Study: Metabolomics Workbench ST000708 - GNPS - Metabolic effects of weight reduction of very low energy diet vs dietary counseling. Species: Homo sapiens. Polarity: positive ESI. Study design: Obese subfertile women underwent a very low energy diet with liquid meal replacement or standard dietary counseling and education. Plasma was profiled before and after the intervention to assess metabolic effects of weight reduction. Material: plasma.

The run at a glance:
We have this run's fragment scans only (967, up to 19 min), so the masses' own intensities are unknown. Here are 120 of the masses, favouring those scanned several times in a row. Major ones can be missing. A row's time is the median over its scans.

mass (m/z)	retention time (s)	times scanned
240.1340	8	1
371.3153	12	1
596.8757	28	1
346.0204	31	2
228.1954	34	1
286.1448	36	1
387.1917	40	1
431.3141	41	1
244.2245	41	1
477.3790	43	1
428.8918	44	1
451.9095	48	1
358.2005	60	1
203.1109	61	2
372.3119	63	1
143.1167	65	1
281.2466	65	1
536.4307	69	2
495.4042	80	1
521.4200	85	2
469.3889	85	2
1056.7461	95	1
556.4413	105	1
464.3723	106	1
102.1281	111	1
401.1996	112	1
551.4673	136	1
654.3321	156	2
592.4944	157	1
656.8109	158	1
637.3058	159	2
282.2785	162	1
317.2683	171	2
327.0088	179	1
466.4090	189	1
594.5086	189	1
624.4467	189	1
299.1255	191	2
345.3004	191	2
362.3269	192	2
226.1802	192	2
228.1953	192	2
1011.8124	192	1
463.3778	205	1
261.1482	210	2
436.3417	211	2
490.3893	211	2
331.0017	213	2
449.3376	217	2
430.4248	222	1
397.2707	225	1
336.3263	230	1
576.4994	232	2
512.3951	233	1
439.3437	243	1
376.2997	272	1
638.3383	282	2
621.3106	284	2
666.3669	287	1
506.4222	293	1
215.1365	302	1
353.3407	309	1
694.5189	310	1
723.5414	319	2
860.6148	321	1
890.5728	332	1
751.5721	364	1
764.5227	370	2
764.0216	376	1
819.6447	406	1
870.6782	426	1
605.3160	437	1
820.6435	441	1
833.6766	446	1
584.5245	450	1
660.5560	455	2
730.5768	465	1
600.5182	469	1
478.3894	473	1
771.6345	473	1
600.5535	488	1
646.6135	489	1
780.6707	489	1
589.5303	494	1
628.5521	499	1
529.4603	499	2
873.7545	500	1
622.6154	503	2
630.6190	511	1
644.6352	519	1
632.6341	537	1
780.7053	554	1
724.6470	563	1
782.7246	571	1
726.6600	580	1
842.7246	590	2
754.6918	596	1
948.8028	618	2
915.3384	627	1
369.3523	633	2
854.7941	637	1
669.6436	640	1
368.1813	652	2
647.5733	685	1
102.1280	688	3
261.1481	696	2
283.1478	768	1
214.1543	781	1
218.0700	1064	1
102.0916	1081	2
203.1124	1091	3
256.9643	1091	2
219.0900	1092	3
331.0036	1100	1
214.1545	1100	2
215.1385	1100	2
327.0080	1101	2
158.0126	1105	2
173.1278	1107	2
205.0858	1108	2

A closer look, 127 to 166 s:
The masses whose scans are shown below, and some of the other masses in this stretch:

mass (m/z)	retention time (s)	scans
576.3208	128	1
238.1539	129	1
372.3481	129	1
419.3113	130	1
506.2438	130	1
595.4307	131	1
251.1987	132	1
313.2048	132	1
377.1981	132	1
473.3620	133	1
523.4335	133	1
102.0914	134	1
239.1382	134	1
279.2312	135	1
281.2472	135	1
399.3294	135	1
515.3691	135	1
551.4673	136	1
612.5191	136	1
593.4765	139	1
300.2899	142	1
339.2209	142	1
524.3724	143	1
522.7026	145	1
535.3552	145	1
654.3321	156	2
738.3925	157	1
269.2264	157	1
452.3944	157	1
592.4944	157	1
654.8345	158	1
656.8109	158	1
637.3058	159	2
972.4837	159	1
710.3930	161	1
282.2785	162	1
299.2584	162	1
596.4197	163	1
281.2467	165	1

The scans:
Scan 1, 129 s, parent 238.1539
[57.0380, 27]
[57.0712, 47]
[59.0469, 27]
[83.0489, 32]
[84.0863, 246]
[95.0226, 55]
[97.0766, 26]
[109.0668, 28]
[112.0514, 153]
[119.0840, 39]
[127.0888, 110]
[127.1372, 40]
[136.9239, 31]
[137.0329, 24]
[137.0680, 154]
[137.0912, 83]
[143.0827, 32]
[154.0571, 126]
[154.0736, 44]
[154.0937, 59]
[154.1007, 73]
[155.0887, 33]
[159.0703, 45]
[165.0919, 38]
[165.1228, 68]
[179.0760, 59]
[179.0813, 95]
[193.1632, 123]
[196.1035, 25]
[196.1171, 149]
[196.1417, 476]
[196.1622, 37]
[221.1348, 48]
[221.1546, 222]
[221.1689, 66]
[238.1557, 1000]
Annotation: Best ion formula, uncertain: C12H20N3O2+. A better scan would help confirm this.

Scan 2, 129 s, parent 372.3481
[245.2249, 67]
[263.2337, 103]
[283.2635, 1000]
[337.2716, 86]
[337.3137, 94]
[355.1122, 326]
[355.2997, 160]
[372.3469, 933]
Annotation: Best ion formula, uncertain: C22H46NO3+. (p = 0.80).
Peak formulas, by exact mass:
- 283.2635 = C18H35O2+ (C4H11NO lost)
- 372.3469 = C22H46NO3+ precursor

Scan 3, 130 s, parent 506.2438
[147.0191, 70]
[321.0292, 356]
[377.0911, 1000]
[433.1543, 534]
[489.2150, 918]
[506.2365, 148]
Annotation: C23H42NO7P2+; most likely C23H38O7P2 as [M+NH4]+. No structure assigned. (p = 0.81).
Chance of each structure for C23H38O7P2 [M+NH4]+:
- CC(C)(C)c1cc(C(C)(C)C)c(OP2OCC3(CO2)COP(=O)(O)OC3)c(C(C)(C)C)c1 (in silico), p=0.18
- none of these, p=0.82
Peak formulas, by exact mass:
- 321.0292 = C11H15O7P2+
- 377.0911 = C15H23O7P2+
- 433.1543 = C19H31O7P2+ (C4H11N lost)
- 489.2150 = C23H39O7P2+ (NH3 lost)
- 506.2365 = C23H42NO7P2+ precursor

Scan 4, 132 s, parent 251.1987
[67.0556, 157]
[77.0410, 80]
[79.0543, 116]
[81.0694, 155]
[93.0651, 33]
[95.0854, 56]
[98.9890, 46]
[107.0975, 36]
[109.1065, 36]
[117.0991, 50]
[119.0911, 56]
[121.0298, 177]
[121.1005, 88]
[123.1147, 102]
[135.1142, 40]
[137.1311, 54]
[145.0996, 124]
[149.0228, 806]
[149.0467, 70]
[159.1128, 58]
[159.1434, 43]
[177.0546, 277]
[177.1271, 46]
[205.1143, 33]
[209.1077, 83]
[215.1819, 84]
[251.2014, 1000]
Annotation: By mass alone: 121.1005 C9H13+, 95.0854 C7H11+, 81.0694 C6H9+, 79.0543 C6H7+.

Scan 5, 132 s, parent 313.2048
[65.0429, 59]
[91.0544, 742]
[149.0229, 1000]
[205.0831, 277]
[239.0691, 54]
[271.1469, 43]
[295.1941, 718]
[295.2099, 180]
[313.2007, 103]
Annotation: Mass differences fit H2O to 295.1941. By mass alone: 91.0544 C7H7+. Commonly read as 91.0544 (benzyl or tropylium), though other structures fit.

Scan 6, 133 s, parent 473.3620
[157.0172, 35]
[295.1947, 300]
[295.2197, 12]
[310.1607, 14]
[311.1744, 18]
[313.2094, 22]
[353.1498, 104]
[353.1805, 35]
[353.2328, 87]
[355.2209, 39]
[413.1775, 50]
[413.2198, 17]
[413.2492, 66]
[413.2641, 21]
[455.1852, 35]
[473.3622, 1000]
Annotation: Best ion formula, uncertain: C28H50NaO4+. Another ion of the same compound would help confirm this.

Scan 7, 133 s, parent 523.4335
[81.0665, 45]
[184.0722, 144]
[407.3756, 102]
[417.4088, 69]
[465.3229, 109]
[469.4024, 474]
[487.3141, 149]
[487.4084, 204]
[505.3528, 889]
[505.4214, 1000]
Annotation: Best ion formula, uncertain: C32H59O5+. A better scan would help confirm this.

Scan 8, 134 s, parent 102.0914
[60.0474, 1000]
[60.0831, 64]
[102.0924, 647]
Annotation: Best ion formula, uncertain: C5H12NO+. Much of the strong signal is not assigned to this ion.

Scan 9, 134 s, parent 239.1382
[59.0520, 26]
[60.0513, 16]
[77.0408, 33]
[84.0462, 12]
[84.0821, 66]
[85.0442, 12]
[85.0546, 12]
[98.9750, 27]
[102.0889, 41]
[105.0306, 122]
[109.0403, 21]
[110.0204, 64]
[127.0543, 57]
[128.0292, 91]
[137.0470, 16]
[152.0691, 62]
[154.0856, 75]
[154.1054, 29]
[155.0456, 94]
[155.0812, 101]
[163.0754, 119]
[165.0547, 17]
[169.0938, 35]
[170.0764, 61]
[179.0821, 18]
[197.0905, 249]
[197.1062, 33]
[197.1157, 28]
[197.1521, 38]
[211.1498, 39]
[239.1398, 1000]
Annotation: Mass differences fit C3H6 to 197.0905. By mass alone: 155.0812 C7H11N2O2+.

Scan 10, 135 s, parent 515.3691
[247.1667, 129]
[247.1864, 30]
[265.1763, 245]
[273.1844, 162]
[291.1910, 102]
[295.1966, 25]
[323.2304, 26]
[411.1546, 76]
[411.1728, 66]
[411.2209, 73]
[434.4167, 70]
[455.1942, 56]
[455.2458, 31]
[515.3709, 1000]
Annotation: Best ion formula, uncertain: C30H52NaO5+. A better scan would help confirm this.

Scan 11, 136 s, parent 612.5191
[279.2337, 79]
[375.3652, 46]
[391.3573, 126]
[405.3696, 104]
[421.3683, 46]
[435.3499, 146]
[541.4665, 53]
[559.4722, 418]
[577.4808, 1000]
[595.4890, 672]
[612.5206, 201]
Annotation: Mass differences fit NH3 to 595.4890, H2O + NH3 to 577.4808.

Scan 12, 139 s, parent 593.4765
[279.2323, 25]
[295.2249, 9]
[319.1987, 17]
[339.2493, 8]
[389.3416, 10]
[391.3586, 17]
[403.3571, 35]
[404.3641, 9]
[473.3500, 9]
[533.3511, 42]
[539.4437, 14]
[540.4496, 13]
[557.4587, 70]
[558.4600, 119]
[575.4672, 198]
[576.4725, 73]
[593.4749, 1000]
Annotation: Composition C36H65O6+; not identified further. (p = 0.94).
Peak formulas, by exact mass:
- 279.2323 = C18H31O2+
- 295.2249 = C18H31O3+
- 389.3416 = C26H45O2+
- 403.3571 = C27H47O2+
- 539.4437 = C36H59O3+ (3 H2O lost)
- 575.4672 = C36H63O5+ (H2O lost)
- 593.4749 = C36H65O6+ precursor

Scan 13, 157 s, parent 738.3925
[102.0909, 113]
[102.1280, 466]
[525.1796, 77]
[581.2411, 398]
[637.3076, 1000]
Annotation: Candidate ion formulas, none certain: C34H60NO16+ 0.70. If C34H60NO16+: assigned product ions: 637.3076 C29H49O15+, 581.2411 C25H41O15+, 525.1796 C21H33O15+.

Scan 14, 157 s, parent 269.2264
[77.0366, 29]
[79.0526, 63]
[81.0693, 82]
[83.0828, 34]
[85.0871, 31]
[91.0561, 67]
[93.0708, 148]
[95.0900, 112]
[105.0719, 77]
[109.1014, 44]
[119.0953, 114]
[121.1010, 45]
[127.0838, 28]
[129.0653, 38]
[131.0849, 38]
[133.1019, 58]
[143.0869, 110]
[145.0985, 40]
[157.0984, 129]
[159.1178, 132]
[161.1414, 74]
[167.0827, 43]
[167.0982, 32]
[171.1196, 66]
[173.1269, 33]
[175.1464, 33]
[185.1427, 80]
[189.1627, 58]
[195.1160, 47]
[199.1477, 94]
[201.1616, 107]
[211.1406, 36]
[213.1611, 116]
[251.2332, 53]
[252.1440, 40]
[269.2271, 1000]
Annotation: Best ion formula, uncertain: C20H29+.

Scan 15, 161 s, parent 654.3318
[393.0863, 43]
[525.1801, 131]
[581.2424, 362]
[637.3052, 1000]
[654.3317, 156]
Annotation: [M+NH4]+ of C33H50O8P2; best candidate, uncertain: CC(C)(C)c1ccc(OP2(=O)OCC3(CO2)COP(=O)(Oc2ccc(C(C)(C)C)cc2C(C)(C)C)OC3)c(C(C)(C)C)c1. (p = 0.63).
Chance of each structure for C33H50O8P2 [M+NH4]+:
- CC(C)(C)c1ccc(OP2(=O)OCC3(CO2)COP(=O)(Oc2ccc(C(C)(C)C)cc2C(C)(C)C)OC3)c(C(C)(C)C)c1, p=0.63
- none of these, p=0.37
Peak formulas, by exact mass:
- 393.0863 = C15H23O8P2+
- 525.1801 = C25H35O8P2+
- 581.2424 = C29H43O8P2+ (C4H11N lost)
- 637.3052 = C33H51O8P2+ (NH3 lost)
- 654.3317 = C33H54NO8P2+ precursor

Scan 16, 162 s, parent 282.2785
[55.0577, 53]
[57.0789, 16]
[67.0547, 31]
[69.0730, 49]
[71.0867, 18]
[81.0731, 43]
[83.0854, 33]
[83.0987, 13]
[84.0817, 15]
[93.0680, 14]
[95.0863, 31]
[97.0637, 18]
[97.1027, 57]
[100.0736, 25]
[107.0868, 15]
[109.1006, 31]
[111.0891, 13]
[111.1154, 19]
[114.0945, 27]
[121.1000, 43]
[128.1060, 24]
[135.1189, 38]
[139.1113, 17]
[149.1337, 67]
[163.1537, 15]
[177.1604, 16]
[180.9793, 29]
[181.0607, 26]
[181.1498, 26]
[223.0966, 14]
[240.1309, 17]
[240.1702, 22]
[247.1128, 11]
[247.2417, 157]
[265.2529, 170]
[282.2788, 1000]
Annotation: C18H36NO+; most likely C18H35NO as [M+H]+. No structure assigned.

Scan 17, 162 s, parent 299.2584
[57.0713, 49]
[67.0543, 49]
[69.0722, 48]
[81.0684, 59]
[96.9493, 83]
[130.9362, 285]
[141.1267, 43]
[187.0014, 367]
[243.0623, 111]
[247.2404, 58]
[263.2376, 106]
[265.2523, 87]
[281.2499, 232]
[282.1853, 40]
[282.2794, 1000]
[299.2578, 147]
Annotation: Best ion formula, uncertain: C18H35O3+. Much of the strong signal is not assigned to this ion.

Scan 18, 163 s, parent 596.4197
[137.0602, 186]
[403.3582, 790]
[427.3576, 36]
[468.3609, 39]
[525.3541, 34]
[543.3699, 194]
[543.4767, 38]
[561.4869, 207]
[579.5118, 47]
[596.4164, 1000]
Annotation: C33H58NO8+; most likely C33H54O8 as [M+NH4]+. No structure assigned. (p = 0.97).
Peak formulas, by exact mass:
- 137.0602 = C8H9O2+
- 403.3582 = C27H47O2+
- 427.3576 = C29H47O2+
- 525.3541 = C33H49O5+
- 543.3699 = C33H51O6+ (2 H2O + NH3 lost)
- 596.4164 = C33H58NO8+ precursor

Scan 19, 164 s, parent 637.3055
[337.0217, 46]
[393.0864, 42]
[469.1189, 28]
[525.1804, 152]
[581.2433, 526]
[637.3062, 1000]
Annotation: Elutes with scan 15, and together they fit one molecule, C33H50O8P2, as [M+NH4]+ there and [M+H]+ here. So this ion is probably C33H51O8P2+.
Peak formulas, by exact mass:
- 337.0217 = C11H15O8P2+
- 393.0864 = C15H23O8P2+
- 469.1189 = C21H27O8P2+
- 525.1804 = C25H35O8P2+
- 581.2433 = C29H43O8P2+ (C4H8 lost)
- 637.3062 = C33H51O8P2+ precursor

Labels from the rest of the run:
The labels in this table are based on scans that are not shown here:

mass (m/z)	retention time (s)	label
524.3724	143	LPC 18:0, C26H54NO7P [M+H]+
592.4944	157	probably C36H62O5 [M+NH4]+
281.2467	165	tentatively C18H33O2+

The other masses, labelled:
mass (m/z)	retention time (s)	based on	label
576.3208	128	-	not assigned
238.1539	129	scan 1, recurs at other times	tentatively C12H20N3O2+ (perhaps background, or a peak's tail)
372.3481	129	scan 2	tentatively C22H46NO3+
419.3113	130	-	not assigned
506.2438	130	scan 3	probably C23H38O7P2 [M+NH4]+
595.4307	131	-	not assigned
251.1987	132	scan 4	not assigned
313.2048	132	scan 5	not assigned
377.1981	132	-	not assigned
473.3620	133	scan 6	tentatively C28H50NaO4+
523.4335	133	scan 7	tentatively C32H59O5+
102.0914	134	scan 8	tentatively C5H12NO+ (the spectrum may be mixed)
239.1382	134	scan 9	not assigned
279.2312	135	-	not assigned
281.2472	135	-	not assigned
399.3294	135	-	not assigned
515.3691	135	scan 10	tentatively C30H52NaO5+
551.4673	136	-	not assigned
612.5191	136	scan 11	not assigned
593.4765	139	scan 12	C36H65O6+
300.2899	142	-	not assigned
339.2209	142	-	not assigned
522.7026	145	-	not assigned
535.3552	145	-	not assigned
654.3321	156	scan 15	tentatively CC(C)(C)c1ccc(OP2(=O)OCC3(CO2)COP(=O)(Oc2ccc(C(C)(C)C)cc2C(C)(C)C)OC3)c(C(C)(C)C)c1, C33H50O8P2 [M+NH4]+, usually a lab contaminant
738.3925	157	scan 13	not assigned
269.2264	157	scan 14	tentatively C20H29+
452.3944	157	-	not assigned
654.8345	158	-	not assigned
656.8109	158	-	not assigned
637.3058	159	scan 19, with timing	probably [M+H]+ of the molecule that gives 654.3321 (C33H50O8P2), usually a lab contaminant
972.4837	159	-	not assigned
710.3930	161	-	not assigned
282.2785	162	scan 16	probably C18H35NO [M+H]+
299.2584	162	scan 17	tentatively C18H35O3+ (the spectrum may be mixed)
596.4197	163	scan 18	probably C33H54O8 [M+NH4]+

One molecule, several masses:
- At 156 s, 2 masses probably come from one molecule, tentatively CC(C)(C)c1ccc(OP2(=O)OCC3(CO2)COP(=O)(Oc2ccc(C(C)(C)C)cc2C(C)(C)C)OC3)c(C(C)(C)C)c1 (C33H50O8P2), usually a lab contaminant: 654.3321 [M+NH4]+ and 637.3058 [M+H]+.